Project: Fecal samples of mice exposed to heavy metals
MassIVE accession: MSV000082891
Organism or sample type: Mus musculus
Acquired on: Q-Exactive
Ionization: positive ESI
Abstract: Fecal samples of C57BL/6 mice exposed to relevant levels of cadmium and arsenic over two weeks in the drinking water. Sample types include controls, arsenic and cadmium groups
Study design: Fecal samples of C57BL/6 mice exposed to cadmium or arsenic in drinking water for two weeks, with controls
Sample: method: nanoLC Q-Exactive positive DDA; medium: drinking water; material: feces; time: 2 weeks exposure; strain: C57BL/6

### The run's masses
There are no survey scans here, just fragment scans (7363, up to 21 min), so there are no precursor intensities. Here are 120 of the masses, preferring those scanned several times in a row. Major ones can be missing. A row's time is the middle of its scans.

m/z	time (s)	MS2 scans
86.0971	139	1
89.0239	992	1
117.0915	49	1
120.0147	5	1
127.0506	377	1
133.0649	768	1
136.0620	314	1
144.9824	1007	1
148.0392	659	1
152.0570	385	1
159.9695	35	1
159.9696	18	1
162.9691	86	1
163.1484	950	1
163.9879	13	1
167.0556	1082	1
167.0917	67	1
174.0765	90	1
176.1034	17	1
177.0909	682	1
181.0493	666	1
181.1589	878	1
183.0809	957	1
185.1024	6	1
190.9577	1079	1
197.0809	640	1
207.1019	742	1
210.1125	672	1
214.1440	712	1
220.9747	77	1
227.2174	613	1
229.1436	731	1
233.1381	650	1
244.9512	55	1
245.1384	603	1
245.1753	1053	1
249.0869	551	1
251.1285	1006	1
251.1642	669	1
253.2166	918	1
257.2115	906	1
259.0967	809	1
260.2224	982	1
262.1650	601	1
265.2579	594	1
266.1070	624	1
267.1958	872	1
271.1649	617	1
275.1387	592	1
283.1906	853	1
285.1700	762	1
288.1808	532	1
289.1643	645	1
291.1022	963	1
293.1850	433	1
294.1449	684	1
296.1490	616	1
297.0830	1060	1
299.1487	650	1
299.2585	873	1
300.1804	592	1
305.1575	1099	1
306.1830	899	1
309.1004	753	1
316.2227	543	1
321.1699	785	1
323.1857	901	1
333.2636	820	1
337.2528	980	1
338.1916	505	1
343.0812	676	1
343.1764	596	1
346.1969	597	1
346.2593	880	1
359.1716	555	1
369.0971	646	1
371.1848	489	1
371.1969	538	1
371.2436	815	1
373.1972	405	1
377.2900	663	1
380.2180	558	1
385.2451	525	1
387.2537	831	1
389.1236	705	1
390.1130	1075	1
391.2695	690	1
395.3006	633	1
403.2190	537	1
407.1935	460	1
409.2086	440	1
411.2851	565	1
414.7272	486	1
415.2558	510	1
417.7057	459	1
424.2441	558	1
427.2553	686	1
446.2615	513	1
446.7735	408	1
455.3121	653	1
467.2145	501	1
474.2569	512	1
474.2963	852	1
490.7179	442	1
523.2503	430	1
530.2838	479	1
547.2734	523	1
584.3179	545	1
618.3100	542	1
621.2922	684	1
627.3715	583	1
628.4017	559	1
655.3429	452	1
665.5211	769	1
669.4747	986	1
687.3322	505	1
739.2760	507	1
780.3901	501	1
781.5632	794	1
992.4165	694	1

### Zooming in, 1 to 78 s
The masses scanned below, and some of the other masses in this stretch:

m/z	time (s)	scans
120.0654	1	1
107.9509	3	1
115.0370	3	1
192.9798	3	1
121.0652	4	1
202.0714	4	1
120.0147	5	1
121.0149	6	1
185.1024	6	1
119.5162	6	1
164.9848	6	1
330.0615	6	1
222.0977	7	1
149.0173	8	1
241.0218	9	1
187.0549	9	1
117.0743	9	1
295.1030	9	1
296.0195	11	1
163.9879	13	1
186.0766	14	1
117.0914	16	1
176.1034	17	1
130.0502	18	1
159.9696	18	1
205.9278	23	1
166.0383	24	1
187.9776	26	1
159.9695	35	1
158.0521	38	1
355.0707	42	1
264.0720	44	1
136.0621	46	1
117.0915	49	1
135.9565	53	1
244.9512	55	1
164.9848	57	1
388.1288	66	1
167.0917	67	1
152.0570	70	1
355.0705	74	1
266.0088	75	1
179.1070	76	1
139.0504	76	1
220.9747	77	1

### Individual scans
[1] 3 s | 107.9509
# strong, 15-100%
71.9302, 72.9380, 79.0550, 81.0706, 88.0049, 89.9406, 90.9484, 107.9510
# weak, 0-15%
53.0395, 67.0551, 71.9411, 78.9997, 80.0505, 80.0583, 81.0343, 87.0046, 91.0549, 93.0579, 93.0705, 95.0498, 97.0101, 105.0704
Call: Probably not a sample metabolite as such: iron adduct ion, FeH4O3+. (p = 0.97)

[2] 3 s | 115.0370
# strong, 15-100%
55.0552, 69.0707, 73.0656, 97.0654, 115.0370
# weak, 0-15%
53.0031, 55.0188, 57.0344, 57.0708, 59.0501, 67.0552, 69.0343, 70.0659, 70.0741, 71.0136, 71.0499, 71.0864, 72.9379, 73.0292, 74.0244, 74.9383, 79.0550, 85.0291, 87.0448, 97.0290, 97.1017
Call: Best ion formula, uncertain: C3H8NaO3+. This ion alone may not settle the call. Some main peaks are unassigned, so the spectrum may be mixed.

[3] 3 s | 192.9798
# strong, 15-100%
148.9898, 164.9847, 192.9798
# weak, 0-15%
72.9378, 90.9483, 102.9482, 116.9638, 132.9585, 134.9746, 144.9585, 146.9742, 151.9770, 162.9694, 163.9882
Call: Reads as inorganic or metal-containing ion. (p = 0.80)

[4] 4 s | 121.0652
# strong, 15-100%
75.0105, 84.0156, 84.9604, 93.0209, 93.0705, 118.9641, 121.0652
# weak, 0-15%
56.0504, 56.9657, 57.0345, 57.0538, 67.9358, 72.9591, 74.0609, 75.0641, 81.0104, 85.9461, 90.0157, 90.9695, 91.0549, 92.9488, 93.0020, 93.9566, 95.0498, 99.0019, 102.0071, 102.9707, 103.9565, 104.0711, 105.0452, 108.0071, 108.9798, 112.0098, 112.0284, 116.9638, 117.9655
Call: Best ion formula, uncertain: C8H9O+. Possibly formed in the source. Some main peaks are unassigned, so the spectrum may be mixed.

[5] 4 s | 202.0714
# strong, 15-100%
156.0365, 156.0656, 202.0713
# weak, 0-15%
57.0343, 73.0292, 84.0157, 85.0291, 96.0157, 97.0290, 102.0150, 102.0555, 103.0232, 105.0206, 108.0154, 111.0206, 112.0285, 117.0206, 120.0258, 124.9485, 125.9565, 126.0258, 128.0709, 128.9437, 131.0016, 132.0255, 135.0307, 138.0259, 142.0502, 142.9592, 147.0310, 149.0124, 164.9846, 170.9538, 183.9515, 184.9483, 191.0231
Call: Best ion formula, uncertain: C8H12NO5+. (p = 0.63).
Peak assignments: 73.0292 C3H5O2+; 85.0291 C4H5O2+; 102.0555 C4H8NO2+; 128.0709 C6H10NO2+; 142.0502 C6H8NO3+; 156.0656 C7H10NO3+; 202.0713 C8H12NO5+ precursor

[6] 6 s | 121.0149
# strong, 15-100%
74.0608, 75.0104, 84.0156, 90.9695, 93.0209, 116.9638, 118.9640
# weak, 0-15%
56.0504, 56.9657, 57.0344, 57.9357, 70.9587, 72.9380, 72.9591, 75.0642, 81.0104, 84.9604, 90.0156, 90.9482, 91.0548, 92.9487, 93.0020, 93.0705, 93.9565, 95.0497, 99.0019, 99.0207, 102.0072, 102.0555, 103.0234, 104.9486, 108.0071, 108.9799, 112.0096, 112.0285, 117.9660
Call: Losses from the precursor: CO to 93.0209, CH2O2 to 75.0104. Formula: undetermined. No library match.

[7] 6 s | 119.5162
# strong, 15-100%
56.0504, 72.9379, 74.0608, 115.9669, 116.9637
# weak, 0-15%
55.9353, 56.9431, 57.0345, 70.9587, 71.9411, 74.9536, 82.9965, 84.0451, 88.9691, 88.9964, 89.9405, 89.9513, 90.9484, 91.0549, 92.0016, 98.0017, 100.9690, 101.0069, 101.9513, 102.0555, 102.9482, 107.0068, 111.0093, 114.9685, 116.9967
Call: Formula: undetermined. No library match.

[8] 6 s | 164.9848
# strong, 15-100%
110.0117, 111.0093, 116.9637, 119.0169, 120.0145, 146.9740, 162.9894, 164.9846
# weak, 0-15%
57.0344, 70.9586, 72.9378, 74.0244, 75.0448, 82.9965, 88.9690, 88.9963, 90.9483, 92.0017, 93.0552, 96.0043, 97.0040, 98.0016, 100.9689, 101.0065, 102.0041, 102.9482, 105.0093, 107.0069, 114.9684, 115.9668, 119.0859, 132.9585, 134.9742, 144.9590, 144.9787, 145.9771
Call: Losses from the precursor: H2O to 146.9740, HF to 144.9787, CH2O to 134.9742. Small ions: 57.0344 C3H5O+. Formula: undetermined. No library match.

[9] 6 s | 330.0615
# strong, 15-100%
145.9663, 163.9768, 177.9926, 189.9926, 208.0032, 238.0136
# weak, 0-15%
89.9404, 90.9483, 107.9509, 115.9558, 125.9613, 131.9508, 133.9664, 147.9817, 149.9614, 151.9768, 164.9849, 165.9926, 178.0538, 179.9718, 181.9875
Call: Probably not a sample metabolite as such: iron adduct ion, FeC9H22O9+. (p = 0.83)

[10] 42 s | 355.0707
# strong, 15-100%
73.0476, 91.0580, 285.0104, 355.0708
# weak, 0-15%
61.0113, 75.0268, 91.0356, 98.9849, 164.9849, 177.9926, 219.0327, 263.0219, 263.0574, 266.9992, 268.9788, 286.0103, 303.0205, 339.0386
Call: Reads as siloxane background ion. (p = 0.95)

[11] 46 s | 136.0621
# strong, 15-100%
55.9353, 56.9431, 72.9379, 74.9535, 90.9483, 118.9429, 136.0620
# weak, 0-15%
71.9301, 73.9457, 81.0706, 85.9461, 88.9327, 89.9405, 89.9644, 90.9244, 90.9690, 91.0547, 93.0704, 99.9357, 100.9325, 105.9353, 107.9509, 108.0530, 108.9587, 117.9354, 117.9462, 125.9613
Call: Best ion formula, uncertain: C5H6N5+. Some main peaks are unassigned, so the spectrum may be mixed.

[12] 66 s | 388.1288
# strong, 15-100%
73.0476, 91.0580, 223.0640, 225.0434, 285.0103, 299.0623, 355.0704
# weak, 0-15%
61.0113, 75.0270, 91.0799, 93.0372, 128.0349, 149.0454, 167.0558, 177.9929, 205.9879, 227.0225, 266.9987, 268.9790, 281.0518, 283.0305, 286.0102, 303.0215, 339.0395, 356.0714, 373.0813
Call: Reads as siloxane background ion. (p = 0.95)

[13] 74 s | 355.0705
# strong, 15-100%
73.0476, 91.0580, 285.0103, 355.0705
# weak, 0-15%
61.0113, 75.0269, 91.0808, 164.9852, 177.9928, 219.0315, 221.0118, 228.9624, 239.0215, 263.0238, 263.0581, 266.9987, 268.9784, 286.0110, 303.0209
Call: Reads as siloxane background ion. (p = 0.95)

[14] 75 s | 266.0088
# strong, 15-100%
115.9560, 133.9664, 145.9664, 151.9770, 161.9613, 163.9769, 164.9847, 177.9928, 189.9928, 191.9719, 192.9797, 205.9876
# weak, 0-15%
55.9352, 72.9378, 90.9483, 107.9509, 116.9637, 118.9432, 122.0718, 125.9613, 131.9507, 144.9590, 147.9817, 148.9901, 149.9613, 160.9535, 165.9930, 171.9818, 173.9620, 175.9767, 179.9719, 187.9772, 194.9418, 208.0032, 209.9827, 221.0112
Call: Reads as inorganic or metal-containing ion. (p = 0.80)

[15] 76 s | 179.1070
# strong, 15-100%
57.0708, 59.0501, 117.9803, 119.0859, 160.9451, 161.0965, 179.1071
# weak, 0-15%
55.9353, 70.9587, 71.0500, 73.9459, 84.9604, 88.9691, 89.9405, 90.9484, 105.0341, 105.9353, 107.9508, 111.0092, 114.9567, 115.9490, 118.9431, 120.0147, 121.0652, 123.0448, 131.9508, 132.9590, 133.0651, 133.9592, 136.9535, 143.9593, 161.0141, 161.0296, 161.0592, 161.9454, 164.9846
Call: C11H15O2+; most likely C11H14O2 as [M+H]+. No structure assigned.

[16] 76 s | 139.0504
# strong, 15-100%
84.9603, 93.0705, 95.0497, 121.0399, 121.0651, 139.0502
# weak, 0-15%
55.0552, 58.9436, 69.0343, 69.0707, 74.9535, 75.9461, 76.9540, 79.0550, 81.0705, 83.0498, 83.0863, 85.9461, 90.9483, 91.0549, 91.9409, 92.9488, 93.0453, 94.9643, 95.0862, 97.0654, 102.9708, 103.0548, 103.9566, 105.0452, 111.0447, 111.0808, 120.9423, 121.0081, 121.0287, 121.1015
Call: C6H7N2O2+; most likely C6H6N2O2 as [M+H]+. No structure assigned. Some main peaks are unassigned, so the spectrum may be mixed.

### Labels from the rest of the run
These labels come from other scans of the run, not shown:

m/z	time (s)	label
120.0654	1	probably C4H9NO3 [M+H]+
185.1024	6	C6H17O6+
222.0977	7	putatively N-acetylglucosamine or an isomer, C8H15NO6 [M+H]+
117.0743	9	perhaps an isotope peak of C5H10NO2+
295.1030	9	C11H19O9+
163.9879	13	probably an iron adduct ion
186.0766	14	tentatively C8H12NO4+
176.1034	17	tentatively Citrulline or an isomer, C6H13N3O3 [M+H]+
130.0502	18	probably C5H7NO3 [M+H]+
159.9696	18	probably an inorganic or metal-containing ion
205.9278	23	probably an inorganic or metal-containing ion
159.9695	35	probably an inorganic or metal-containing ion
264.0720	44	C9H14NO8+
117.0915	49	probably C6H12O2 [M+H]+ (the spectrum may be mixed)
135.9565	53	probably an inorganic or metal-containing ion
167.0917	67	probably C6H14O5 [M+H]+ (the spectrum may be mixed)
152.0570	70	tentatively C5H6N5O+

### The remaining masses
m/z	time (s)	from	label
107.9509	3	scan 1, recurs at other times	probably an iron adduct ion (perhaps background, or a peak's tail)
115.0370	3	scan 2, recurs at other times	tentatively C3H8NaO3+ (the spectrum may be mixed) (perhaps background, or a peak's tail)
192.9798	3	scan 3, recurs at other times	probably an inorganic or metal-containing ion (perhaps background, or a peak's tail)
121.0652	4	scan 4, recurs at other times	tentatively C8H9O+ (the spectrum may be mixed) (perhaps background, or a peak's tail)
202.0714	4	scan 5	tentatively C8H12NO5+
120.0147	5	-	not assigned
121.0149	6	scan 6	not assigned
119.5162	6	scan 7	not assigned
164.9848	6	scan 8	not assigned
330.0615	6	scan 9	probably an iron adduct ion
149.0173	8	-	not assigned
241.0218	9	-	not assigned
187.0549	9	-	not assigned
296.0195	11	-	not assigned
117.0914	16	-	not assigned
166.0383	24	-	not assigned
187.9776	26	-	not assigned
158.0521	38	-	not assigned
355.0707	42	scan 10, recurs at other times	probably a siloxane background ion (perhaps background, or a peak's tail)
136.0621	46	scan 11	tentatively C5H6N5+ (the spectrum may be mixed)
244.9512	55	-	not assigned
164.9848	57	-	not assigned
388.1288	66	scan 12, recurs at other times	probably a siloxane background ion (perhaps background, or a peak's tail)
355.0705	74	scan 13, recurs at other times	probably a siloxane background ion (perhaps background, or a peak's tail)
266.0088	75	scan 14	probably an inorganic or metal-containing ion
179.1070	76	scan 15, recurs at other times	probably C11H14O2 [M+H]+ (perhaps background, or a peak's tail)
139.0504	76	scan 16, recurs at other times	probably C6H6N2O2 [M+H]+ (the spectrum may be mixed) (perhaps background, or a peak's tail)
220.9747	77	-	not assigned